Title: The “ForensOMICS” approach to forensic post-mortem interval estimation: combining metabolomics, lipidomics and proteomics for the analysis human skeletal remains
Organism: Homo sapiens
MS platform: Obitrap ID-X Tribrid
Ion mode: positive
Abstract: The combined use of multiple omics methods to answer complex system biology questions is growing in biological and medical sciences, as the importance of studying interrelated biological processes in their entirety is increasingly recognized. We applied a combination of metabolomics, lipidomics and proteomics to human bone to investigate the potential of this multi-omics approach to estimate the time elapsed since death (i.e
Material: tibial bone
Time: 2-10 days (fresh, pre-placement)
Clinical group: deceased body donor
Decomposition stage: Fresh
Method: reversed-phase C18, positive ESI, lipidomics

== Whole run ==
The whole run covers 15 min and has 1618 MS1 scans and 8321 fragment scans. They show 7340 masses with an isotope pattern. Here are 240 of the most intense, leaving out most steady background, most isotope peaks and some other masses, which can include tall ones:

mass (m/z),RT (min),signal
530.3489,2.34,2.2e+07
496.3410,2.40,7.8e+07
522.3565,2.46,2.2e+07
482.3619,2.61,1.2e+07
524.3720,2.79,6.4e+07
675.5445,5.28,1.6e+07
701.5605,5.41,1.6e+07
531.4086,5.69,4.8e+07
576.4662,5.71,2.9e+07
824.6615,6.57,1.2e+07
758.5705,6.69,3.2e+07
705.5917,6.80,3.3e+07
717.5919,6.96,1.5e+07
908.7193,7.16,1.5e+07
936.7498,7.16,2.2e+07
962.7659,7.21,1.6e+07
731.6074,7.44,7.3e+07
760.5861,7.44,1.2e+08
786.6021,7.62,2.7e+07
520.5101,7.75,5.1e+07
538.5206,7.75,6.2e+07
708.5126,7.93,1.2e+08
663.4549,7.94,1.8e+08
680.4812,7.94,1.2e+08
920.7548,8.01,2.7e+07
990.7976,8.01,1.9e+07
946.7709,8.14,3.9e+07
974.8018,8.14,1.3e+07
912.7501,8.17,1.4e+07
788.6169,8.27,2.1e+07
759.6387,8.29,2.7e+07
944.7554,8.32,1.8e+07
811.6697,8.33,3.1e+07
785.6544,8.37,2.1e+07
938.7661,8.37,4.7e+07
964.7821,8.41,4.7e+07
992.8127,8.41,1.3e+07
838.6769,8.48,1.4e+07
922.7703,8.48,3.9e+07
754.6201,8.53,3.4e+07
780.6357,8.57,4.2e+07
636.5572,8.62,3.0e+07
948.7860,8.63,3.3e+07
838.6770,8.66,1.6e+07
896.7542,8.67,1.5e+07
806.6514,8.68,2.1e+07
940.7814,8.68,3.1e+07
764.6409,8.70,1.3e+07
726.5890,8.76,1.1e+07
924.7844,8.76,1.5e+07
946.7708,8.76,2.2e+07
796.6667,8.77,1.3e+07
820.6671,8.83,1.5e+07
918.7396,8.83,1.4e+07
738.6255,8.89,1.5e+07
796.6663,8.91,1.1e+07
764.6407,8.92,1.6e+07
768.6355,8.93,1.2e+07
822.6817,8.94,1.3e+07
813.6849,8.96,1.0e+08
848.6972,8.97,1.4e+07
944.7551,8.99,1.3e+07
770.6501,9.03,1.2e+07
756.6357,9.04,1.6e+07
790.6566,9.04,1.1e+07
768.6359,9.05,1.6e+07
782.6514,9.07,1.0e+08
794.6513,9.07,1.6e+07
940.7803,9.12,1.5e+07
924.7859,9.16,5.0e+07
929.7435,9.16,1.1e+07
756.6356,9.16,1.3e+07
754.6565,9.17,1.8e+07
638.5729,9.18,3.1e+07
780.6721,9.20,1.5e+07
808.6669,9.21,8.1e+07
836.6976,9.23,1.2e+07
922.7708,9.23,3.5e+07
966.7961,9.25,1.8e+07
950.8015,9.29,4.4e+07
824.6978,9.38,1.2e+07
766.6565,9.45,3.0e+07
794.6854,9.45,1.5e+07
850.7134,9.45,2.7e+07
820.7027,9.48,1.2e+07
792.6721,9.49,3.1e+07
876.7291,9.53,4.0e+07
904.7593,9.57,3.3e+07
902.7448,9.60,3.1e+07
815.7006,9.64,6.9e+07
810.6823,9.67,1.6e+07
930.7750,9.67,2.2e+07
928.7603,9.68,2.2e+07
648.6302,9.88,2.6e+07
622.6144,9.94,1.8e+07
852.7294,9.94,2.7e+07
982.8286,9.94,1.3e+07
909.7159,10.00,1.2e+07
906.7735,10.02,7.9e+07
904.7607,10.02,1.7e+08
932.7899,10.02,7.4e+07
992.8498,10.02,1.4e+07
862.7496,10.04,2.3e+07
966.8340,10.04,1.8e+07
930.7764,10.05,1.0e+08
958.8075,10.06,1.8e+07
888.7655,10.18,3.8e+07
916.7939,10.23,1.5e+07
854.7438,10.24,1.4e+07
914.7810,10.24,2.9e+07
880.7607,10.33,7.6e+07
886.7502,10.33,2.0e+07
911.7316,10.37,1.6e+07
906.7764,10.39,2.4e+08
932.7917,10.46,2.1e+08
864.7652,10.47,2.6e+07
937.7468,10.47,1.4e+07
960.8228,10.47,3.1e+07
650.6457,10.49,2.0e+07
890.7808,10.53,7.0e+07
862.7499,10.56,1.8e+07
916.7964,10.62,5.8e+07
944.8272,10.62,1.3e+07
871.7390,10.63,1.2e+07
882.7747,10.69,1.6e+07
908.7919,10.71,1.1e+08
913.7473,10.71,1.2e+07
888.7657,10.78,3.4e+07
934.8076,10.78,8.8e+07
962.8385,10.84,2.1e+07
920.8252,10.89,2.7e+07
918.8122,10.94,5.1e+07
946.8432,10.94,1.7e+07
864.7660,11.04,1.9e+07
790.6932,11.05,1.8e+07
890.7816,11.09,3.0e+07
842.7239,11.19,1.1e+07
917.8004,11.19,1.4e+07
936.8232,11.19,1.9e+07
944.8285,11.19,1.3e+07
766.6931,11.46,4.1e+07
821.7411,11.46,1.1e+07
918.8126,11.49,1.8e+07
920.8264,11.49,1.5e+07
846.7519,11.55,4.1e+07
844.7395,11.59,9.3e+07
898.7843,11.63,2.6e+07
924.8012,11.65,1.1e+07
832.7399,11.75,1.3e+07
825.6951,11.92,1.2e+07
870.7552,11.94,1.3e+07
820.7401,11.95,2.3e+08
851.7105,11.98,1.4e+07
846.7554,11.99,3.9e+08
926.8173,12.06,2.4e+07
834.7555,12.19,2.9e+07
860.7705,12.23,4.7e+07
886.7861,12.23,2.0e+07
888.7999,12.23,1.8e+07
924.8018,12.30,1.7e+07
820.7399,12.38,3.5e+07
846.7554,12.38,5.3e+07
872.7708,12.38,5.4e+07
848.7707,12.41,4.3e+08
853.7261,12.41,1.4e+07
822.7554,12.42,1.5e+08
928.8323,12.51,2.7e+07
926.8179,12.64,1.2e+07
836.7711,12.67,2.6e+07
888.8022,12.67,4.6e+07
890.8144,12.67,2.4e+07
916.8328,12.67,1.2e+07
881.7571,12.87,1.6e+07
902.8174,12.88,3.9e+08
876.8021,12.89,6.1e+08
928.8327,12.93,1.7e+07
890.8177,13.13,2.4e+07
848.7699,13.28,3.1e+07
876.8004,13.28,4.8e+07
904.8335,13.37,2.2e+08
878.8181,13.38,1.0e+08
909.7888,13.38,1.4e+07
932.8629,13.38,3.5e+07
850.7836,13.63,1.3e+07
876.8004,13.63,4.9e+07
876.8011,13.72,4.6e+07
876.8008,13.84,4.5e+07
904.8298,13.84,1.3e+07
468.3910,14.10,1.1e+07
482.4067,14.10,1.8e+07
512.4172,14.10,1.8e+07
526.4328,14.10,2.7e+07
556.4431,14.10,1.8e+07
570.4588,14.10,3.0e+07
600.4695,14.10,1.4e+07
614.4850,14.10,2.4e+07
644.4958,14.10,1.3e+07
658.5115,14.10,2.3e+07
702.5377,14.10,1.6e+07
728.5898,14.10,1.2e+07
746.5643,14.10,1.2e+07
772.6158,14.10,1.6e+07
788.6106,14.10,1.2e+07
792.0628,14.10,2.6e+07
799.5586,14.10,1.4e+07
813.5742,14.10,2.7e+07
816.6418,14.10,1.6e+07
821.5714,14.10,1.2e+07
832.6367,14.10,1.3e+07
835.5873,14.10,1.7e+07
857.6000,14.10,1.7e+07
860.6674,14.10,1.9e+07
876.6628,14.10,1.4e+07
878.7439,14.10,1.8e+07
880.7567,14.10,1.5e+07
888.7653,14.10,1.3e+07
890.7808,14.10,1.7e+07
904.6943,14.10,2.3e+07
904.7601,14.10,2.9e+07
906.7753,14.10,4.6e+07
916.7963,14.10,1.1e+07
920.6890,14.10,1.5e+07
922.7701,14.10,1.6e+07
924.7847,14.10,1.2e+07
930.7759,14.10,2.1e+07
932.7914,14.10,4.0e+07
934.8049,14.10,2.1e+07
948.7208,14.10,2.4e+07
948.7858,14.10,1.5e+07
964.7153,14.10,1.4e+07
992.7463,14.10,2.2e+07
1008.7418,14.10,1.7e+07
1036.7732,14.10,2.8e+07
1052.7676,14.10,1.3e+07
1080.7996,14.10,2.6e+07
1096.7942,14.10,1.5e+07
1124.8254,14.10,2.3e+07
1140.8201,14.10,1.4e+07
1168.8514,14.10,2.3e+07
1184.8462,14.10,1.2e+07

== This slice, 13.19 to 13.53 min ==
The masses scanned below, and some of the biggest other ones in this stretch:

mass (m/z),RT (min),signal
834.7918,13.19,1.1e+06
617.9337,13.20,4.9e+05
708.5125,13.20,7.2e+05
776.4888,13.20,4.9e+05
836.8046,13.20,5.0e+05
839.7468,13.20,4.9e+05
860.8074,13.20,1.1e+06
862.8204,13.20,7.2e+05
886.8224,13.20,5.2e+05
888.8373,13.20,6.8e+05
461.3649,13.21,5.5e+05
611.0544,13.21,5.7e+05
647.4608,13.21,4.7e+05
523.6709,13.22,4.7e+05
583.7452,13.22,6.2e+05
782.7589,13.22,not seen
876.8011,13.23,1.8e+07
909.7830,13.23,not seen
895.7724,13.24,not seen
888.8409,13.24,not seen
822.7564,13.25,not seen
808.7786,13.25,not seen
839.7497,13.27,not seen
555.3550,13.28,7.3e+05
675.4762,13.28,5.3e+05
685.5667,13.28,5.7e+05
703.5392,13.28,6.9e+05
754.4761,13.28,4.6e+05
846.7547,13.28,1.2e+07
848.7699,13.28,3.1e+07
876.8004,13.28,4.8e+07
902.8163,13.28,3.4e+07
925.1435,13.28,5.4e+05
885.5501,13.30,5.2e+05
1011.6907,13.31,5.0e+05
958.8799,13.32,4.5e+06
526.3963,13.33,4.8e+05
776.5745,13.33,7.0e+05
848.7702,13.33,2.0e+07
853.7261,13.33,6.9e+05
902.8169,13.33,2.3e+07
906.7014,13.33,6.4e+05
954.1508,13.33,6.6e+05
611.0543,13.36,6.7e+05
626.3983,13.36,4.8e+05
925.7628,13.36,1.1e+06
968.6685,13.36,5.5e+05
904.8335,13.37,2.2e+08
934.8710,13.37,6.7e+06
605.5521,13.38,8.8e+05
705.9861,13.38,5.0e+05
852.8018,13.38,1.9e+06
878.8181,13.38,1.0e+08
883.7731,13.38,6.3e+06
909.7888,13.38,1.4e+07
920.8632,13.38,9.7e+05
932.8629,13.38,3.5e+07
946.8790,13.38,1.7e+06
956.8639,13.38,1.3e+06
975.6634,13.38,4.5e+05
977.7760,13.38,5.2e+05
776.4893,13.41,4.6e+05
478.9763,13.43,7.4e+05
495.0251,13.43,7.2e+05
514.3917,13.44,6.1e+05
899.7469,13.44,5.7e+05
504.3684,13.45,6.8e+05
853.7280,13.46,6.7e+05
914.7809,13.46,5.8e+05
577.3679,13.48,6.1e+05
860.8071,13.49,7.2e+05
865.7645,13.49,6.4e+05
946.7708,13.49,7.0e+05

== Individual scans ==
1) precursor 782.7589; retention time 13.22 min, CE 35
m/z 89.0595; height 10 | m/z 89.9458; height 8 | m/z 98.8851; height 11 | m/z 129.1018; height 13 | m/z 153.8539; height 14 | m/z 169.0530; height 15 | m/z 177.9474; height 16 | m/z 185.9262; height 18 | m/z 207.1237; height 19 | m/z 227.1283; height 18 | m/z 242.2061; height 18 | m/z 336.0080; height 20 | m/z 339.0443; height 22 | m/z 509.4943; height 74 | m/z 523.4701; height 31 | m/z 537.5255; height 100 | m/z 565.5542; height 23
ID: Fragment formulas: 565.5542 C37H73O3+, 537.5255 C35H69O3+, 509.4943 C33H65O3+, 227.1283 C12H19O4+. Tentative composition C49H100NO5+.

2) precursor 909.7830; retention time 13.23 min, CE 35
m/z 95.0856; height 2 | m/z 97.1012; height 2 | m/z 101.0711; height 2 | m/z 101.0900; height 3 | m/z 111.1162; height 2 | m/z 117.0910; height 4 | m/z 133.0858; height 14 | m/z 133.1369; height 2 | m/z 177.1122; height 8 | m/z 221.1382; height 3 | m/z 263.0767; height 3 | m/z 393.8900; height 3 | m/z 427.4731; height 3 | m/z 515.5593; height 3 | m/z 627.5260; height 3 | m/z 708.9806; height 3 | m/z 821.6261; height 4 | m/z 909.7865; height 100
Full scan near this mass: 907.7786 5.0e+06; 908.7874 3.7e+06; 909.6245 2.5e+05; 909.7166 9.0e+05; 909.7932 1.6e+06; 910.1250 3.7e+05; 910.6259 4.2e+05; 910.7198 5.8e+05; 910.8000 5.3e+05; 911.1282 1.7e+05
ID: Tentative composition C59H103O6+. What was isolated is the M+2 isotope of that ion.

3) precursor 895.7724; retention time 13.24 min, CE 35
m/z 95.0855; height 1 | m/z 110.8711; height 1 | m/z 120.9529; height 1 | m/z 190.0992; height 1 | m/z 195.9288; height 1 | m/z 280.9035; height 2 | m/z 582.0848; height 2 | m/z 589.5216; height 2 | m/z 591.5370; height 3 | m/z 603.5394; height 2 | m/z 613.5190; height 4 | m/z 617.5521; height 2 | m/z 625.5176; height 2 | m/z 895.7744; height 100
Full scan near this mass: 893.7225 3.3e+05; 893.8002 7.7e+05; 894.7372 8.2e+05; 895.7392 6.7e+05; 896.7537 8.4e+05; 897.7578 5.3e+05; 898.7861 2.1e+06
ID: Assigned ions: 625.5176 C39H70NaO4+, 617.5521 C40H73O4+, 95.0855 C7H11+. Tentative composition C56H104NaO6+.

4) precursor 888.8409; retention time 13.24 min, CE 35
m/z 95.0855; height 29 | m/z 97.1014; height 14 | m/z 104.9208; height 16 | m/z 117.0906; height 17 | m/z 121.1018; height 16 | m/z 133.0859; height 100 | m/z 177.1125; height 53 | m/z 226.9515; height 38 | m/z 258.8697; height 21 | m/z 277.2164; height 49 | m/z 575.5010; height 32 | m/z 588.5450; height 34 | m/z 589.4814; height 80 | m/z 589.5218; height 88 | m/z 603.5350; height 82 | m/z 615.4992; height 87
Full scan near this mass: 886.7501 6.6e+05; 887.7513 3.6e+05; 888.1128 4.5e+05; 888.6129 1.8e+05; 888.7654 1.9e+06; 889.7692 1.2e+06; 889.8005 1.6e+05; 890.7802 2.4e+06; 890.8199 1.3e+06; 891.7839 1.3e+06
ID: Tentative composition C57H110NO5+.

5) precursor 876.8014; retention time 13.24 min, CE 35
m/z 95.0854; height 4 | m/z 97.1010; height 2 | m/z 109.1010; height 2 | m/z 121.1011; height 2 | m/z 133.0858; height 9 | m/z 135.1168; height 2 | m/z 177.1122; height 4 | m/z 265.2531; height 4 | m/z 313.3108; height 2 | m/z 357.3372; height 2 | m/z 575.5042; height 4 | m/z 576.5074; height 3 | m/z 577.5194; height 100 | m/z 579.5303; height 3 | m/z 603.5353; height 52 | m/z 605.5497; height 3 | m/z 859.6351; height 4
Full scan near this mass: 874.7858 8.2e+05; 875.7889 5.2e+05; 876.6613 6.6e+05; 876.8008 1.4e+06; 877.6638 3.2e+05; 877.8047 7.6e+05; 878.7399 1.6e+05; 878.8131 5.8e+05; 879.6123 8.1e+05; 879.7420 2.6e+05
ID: Fragments: 603.5353 C39H71O4+, 577.5194 C37H69O4+. [M+NH4]+ of TG 52:2, C55H102O6 (rule-based lipid annotation). Only the total of carbons and double bonds is known.

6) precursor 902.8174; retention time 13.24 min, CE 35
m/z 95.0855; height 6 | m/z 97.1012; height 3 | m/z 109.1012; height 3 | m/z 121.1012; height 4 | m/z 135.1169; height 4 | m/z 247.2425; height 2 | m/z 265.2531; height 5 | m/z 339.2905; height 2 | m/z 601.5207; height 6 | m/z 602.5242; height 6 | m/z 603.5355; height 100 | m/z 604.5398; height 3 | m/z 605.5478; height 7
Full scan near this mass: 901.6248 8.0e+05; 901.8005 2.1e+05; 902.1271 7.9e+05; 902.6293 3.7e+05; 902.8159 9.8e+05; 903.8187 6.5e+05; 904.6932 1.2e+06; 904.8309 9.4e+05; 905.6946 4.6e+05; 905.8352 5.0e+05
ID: Assigned product ions: 605.5478 C39H73O4+, 603.5355 C39H71O4+. Level 3: TG 54:3 | C57H104O6 | [M+NH4]+.

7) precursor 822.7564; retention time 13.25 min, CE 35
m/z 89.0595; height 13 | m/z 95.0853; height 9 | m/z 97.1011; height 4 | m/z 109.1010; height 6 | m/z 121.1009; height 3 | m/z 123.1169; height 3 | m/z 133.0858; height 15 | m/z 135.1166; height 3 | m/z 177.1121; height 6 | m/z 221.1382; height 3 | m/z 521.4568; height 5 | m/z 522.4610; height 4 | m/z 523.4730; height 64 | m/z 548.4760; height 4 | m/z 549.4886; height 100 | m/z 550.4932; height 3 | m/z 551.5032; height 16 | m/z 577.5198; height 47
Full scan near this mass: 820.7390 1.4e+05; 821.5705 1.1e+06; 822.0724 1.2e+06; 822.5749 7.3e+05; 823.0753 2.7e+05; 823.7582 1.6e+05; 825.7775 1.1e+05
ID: Peaks explained: 577.5198 C37H69O4+, 551.5032 C35H67O4+, 549.4886 C35H65O4+, 523.4730 C33H63O4+, 109.1010 C8H13+, 95.0853 C7H11+. triacylglycerol; TG 48:1; C51H96O6; [M+NH4]+.

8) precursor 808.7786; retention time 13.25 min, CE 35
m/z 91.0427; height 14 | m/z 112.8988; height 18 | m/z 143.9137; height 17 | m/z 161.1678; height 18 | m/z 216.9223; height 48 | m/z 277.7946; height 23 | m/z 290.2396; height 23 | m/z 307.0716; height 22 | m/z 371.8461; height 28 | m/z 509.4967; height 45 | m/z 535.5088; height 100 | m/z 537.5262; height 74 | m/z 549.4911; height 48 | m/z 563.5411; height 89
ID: Composition C51H102NO5+; not identified further. A better scan would help confirm this.

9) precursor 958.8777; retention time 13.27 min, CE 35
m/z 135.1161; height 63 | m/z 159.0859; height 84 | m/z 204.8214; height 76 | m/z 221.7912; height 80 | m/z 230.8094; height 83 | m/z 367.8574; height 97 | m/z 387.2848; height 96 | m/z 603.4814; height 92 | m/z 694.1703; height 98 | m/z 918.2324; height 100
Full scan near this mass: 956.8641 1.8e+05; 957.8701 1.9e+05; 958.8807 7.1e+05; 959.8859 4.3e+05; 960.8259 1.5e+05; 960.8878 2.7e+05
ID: Composition C61H116NO6+; not identified further. A better scan would help confirm this. Some main peaks are unassigned, so the spectrum may be mixed.

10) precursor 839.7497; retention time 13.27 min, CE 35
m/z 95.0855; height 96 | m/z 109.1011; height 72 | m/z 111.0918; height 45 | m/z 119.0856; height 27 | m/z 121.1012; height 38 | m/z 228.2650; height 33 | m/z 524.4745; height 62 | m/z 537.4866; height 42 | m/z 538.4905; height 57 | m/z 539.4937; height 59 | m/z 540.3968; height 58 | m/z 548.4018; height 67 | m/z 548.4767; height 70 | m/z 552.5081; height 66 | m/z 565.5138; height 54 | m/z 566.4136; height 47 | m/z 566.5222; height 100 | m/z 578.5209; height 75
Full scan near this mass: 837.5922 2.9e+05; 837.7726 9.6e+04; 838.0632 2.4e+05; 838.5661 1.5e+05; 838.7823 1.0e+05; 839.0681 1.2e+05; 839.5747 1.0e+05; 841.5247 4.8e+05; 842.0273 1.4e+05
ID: Tentative composition C53H100NaO5+. Another ion of the same compound would help confirm this.

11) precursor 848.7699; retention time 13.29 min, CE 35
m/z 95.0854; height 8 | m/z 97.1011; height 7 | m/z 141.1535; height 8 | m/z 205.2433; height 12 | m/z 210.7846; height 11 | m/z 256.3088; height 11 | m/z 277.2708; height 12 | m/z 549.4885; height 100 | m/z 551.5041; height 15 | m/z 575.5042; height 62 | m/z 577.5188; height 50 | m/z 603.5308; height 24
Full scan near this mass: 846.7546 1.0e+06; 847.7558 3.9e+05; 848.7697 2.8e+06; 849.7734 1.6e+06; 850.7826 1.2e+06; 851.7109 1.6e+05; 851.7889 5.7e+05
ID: Fragment formulas: 577.5188 C37H69O4+, 575.5042 C37H67O4+, 549.4885 C35H65O4+. triacylglycerol; TG 50:2; C53H98O6; [M+NH4]+.

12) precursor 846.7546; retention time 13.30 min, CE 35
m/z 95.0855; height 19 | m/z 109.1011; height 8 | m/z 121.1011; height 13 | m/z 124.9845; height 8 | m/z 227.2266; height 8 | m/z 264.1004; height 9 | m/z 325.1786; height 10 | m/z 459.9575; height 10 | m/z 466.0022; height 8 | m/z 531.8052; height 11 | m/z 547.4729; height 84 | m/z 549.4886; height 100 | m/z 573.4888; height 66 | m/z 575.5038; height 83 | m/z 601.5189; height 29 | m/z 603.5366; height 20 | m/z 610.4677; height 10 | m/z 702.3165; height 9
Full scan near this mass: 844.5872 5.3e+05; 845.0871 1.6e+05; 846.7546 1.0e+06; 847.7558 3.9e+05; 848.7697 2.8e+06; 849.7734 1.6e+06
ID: Peaks explained: 575.5038 C37H67O4+, 573.4888 C37H65O4+, 549.4886 C35H65O4+, 547.4729 C35H63O4+. Level 3: TG 50:3 | C53H96O6 | [M+NH4]+.

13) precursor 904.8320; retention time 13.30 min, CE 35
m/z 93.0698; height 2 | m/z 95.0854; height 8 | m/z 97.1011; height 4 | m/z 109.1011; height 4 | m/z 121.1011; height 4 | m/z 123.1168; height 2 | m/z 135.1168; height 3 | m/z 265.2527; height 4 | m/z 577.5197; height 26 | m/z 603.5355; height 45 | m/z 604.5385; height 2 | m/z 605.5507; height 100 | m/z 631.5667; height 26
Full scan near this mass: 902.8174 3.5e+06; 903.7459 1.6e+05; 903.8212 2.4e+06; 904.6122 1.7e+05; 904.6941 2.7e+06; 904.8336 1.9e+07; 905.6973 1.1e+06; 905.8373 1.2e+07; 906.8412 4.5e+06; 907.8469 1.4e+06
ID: Peaks explained: 631.5667 C41H75O4+, 605.5507 C39H73O4+, 603.5355 C39H71O4+, 577.5197 C37H69O4+. Lipid: TG 54:2 (C57H106O6, [M+NH4]+).

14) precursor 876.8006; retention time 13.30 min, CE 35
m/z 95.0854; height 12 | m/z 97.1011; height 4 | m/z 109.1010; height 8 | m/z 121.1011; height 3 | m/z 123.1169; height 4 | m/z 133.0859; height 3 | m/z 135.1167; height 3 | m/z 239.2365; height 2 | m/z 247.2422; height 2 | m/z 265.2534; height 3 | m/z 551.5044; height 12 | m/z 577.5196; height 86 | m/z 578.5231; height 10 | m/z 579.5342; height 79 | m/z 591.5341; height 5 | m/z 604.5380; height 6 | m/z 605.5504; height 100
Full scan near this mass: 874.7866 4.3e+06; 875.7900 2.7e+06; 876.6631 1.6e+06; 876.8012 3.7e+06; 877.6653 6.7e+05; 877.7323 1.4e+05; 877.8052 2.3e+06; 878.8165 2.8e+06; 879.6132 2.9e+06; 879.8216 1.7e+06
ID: Assigned ions: 605.5504 C39H73O4+, 579.5342 C37H71O4+, 577.5196 C37H69O4+. C55H106NO6+; most likely C55H102O6 as [M+NH4]+. No structure assigned. Estimated probability 0.98.

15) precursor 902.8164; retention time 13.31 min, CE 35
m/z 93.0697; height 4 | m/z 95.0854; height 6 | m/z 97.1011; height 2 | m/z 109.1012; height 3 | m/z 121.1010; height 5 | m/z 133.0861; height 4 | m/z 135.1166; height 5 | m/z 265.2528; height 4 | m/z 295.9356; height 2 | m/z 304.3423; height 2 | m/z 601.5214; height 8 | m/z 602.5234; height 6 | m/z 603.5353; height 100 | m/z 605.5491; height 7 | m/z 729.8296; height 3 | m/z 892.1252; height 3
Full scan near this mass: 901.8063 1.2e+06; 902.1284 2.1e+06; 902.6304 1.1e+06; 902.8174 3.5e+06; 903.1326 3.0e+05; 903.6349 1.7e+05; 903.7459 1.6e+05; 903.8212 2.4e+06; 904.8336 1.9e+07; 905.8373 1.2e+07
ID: [M+NH4]+ of TG 54:3, C57H104O6 (rule-based lipid annotation). Only the total of carbons and double bonds is known.

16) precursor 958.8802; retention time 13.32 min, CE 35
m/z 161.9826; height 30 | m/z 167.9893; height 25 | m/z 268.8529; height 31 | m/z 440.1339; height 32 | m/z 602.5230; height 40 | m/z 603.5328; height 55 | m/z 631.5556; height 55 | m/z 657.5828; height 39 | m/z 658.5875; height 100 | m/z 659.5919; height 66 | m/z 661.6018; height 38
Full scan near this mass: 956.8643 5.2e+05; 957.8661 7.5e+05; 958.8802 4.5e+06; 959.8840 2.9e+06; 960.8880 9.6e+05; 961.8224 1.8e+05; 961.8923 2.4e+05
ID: Composition C61H116NO6+; not identified further. Estimated probability 0.98.

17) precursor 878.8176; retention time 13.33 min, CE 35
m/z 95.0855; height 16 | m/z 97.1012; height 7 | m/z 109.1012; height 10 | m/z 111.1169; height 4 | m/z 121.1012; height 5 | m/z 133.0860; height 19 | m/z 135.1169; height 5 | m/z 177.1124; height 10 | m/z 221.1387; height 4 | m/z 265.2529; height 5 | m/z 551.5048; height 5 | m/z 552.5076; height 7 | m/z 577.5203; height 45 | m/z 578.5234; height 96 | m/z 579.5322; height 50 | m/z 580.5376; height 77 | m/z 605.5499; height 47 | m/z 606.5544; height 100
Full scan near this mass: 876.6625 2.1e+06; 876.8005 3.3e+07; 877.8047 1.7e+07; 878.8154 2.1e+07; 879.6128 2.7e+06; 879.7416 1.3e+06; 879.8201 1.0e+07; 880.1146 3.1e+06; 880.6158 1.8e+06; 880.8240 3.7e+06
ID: Fragments: 605.5499 C39H73O4+, 579.5322 C37H71O4+, 577.5203 C37H69O4+. triacylglycerol; TG 52:1; C55H104O6; [M+NH4]+.

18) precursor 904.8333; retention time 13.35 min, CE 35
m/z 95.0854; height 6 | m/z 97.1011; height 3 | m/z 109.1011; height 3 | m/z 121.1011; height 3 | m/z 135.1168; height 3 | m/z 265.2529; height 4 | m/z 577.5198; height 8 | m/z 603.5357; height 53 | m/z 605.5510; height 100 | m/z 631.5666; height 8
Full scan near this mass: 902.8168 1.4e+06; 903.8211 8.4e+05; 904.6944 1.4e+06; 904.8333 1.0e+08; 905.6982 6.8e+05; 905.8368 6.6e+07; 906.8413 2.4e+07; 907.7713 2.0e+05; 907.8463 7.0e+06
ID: Fragment formulas: 631.5666 C41H75O4+, 605.5510 C39H73O4+, 603.5357 C39H71O4+. [M+NH4]+ of TG 54:2, C57H106O6 (rule-based lipid annotation).

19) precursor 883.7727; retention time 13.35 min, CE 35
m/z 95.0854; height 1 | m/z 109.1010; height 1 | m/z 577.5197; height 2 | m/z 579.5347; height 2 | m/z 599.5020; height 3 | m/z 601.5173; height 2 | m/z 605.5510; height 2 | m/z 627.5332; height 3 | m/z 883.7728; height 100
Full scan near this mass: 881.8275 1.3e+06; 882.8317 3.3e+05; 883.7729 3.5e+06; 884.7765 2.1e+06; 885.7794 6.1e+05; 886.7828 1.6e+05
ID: Elutes with scan 17, and together they fit one molecule, C55H104O6, as [M+NH4]+ there and [M+Na]+ here. The ion is then C55H104NaO6+.

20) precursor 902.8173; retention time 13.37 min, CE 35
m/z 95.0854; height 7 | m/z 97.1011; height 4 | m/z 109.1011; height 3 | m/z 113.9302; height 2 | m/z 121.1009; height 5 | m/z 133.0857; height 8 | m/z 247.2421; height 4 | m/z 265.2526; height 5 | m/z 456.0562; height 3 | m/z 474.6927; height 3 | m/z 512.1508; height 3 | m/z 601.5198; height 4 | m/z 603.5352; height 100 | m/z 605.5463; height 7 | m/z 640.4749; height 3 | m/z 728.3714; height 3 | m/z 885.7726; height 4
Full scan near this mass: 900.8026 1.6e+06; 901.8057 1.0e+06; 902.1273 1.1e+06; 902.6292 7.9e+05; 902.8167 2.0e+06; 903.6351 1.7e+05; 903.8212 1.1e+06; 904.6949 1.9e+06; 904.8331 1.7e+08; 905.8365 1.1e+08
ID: Fragment formulas: 603.5352 C39H71O4+, 265.2526 C18H33O+, 247.2421 C18H31+, 95.0854 C7H11+. triacylglycerol; TG 54:3; C57H104O6; [M+NH4]+.

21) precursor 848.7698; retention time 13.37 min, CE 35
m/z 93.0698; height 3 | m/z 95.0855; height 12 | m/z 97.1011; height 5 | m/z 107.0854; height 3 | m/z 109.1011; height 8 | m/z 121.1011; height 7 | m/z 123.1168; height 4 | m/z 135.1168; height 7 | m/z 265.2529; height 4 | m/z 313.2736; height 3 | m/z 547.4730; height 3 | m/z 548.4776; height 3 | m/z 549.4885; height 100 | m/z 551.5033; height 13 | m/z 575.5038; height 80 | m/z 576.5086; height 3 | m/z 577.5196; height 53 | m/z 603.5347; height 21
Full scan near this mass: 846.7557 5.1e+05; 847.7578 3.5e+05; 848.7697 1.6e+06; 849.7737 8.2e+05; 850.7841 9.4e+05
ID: Fragment formulas: 575.5038 C37H67O4+, 549.4885 C35H65O4+. triacylglycerol; TG 50:2; C53H98O6; [M+NH4]+.

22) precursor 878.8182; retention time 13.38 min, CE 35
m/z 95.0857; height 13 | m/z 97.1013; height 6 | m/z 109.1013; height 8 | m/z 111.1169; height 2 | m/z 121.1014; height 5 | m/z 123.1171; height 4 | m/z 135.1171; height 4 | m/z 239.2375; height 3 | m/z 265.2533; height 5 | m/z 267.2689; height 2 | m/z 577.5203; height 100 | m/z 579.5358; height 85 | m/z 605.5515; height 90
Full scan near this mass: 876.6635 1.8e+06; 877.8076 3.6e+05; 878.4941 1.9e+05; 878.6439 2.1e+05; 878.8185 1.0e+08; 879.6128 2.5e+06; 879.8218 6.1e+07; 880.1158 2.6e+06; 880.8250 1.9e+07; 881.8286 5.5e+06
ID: Fragment formulas: 605.5515 C39H73O4+, 579.5358 C37H71O4+, 577.5203 C37H69O4+, 109.1013 C8H13+, 97.1013 C7H13+, 95.0857 C7H11+. Level 3: TG 52:1 | C55H104O6 | [M+NH4]+.

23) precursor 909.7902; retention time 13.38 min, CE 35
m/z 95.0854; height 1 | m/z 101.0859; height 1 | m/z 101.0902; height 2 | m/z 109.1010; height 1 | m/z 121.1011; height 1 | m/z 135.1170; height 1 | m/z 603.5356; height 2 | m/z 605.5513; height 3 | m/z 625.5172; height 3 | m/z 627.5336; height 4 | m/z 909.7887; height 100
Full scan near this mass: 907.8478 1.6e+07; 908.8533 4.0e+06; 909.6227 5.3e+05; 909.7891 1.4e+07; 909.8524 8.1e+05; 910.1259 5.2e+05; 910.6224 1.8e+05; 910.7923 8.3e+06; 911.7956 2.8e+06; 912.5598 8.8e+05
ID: Appears at about the same time as scan 13, and the two masses fit one molecule, C57H106O6, as [M+NH4]+ there and [M+Na]+ here. So this ion is probably C57H106NaO6+.

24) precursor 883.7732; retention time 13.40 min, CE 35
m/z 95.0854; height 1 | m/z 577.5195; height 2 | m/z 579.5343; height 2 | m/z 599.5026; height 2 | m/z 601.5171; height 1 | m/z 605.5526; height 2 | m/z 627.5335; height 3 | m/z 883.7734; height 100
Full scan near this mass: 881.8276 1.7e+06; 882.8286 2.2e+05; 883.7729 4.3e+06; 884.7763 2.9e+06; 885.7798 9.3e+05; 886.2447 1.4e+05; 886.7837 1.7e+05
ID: Elutes with scan 17, and together they fit one molecule, C55H104O6, as [M+NH4]+ there and [M+Na]+ here. The ion is then C55H104NaO6+.

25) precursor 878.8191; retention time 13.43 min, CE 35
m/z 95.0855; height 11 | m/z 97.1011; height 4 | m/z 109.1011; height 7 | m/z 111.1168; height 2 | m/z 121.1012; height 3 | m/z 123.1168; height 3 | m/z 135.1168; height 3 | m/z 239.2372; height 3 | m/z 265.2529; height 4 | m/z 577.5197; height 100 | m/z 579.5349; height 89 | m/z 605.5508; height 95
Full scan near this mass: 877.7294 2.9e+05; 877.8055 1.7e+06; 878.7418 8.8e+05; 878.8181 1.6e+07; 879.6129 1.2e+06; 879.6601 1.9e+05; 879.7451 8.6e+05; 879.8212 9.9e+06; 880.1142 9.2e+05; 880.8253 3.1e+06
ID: Peaks explained: 605.5508 C39H73O4+, 579.5349 C37H71O4+, 577.5197 C37H69O4+. Level 3: TG 52:1 | C55H104O6 | [M+NH4]+.

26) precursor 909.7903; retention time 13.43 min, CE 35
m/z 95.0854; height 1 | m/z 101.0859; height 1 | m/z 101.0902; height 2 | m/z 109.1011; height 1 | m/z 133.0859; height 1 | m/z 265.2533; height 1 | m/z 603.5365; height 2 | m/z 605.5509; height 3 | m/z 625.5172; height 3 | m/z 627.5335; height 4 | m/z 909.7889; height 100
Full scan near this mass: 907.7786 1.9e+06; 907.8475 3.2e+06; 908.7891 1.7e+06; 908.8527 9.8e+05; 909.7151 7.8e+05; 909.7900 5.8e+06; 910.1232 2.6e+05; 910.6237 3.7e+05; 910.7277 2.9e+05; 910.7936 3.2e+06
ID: Appears at about the same time as scan 13, and together they fit one molecule, C57H106O6, as [M+NH4]+ there and [M+Na]+ here. So this ion is probably C57H106NaO6+.

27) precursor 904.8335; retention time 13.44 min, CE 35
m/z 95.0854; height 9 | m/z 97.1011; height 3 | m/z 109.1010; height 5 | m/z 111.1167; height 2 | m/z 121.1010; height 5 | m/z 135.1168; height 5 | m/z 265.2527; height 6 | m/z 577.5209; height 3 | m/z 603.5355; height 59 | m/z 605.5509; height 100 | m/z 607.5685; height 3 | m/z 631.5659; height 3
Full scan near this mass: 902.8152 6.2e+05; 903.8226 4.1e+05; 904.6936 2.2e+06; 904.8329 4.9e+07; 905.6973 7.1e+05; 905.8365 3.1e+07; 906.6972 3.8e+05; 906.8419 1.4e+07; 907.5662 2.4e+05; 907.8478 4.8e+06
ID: Fragments: 605.5509 C39H73O4+, 603.5355 C39H71O4+. Level 3: TG 54:2 | C57H106O6 | [M+NH4]+.

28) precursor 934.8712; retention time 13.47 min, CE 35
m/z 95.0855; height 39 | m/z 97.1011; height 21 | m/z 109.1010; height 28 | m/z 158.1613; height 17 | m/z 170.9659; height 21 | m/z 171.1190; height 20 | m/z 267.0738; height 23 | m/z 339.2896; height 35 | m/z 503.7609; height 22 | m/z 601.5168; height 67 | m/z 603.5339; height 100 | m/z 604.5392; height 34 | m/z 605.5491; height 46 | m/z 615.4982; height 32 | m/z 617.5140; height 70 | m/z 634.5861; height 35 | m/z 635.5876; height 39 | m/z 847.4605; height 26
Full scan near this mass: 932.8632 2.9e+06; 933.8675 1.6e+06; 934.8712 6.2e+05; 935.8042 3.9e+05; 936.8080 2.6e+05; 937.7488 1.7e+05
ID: Composition C59H114NO6+; not identified further. What was isolated is the M+2 isotope of that ion.

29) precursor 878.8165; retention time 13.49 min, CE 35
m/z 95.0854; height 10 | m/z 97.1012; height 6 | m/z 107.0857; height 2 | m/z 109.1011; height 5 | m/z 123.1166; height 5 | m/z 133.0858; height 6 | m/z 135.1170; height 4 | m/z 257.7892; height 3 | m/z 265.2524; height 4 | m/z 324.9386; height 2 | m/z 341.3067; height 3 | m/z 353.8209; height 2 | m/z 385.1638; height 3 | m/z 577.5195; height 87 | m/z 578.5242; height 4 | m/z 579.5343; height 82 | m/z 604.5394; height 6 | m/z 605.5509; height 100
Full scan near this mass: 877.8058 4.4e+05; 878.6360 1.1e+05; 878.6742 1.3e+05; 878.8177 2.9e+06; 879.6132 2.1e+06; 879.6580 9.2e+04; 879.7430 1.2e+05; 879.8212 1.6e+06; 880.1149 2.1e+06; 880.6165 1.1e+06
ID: Assigned ions: 605.5509 C39H73O4+, 579.5343 C37H71O4+, 577.5195 C37H69O4+. Level 3: TG 52:1 | C55H104O6 | [M+NH4]+.

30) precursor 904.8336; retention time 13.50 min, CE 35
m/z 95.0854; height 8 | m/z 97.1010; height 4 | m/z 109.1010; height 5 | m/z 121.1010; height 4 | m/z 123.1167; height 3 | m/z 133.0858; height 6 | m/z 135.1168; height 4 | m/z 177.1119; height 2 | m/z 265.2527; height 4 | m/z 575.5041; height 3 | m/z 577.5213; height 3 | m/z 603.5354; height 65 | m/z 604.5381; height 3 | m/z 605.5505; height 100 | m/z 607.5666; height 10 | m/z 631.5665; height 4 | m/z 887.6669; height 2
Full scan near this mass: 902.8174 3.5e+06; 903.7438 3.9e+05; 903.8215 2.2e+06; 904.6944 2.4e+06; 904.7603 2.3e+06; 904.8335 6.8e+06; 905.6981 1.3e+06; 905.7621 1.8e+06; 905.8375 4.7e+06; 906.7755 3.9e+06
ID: Fragments: 607.5666 C39H75O4+, 605.5505 C39H73O4+, 603.5354 C39H71O4+, 95.0854 C7H11+. triacylglycerol; TG 54:2; C57H106O6; [M+NH4]+.

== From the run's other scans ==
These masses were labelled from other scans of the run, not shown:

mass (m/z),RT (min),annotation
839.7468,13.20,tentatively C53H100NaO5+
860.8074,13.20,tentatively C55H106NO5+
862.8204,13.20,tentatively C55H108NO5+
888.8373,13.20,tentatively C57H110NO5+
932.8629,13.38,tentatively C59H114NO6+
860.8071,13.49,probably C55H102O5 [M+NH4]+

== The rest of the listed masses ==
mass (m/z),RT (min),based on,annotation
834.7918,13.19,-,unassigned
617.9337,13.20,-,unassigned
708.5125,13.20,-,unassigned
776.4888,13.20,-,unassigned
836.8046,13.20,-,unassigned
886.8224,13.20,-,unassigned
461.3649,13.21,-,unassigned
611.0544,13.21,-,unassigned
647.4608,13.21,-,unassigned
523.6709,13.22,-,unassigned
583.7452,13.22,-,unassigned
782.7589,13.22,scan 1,"tentatively C49H100NO5+ (not in the survey scan, so doubtful)"
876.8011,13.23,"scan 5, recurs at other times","TG 52:2, C55H102O6 [M+NH4]+ (perhaps background, or a peak's tail)"
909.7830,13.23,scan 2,"perhaps an isotope peak of C59H103O6+ (not in the survey scan, so doubtful)"
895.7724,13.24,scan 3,"tentatively C56H104NaO6+ (not in the survey scan, so doubtful)"
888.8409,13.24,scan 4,"tentatively C57H110NO5+ (not in the survey scan, so doubtful)"
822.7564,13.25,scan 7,"TG 48:1, C51H96O6 [M+NH4]+ (not in the survey scan, so doubtful)"
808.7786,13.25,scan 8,"probably C51H102NO5+ (not in the survey scan, so doubtful)"
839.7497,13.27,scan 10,"tentatively C53H100NaO5+ (not in the survey scan, so doubtful)"
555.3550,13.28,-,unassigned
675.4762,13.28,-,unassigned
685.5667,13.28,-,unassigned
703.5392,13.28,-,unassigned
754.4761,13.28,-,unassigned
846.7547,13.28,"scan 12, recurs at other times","TG 50:3, C53H96O6 [M+NH4]+ (perhaps background, or a peak's tail)"
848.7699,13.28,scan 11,"TG 50:2, C53H98O6 [M+NH4]+"
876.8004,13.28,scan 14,probably C55H102O6 [M+NH4]+
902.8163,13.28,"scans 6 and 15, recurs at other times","TG 54:3, C57H104O6 [M+NH4]+ (perhaps background, or a peak's tail)"
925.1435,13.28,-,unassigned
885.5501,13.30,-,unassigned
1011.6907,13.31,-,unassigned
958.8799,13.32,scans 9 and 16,probably C61H116NO6+ (the spectrum may be mixed)
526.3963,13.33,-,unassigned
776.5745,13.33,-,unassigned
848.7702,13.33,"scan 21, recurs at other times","TG 50:2, C53H98O6 [M+NH4]+ (perhaps background, or a peak's tail)"
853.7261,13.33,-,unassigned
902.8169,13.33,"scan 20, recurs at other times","TG 54:3, C57H104O6 [M+NH4]+ (perhaps background, or a peak's tail)"
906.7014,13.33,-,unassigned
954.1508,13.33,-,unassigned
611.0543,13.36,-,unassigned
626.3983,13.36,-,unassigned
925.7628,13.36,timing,probably [M+K]+ of the molecule that gives 904.8335 (TG 54:2)
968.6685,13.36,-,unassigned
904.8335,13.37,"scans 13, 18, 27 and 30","TG 54:2, C57H106O6 [M+NH4]+"
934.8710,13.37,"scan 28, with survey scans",probably an isotope peak of 932.8629
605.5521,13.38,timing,probably an in-source fragment of the molecule that gives 904.8335 (TG 54:2)
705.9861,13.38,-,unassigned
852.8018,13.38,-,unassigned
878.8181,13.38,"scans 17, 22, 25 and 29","TG 52:1, C55H104O6 [M+NH4]+"
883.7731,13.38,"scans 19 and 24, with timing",probably [M+Na]+ of the molecule that gives 878.8181 (TG 52:1)
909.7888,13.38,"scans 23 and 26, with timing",probably [M+Na]+ of the molecule that gives 904.8335 (TG 54:2)
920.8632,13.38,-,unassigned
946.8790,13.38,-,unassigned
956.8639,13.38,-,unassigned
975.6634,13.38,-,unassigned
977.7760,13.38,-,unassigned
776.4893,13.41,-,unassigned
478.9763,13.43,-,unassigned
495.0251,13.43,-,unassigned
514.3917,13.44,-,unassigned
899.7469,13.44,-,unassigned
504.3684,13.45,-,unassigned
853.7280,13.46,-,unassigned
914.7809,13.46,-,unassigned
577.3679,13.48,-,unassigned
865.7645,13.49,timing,probably [M+Na]+ of the molecule that gives 860.8071 (C55H102O5)
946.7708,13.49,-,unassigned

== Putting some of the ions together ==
- At 13.37 min, 4 masses probably come from one molecule, TG 54:2 (C57H106O6): 904.8335 [M+NH4]+, 909.7888 [M+Na]+, 925.7628 [M+K]+ and 605.5521 fragment.
- At 13.38 min, 2 masses probably come from one molecule, TG 52:1 (C55H104O6): 878.8181 [M+NH4]+ and 883.7731 [M+Na]+.
- At 13.49 min, 2 masses probably come from one molecule, C55H102O5: 860.8071 [M+NH4]+ and 865.7645 [M+Na]+.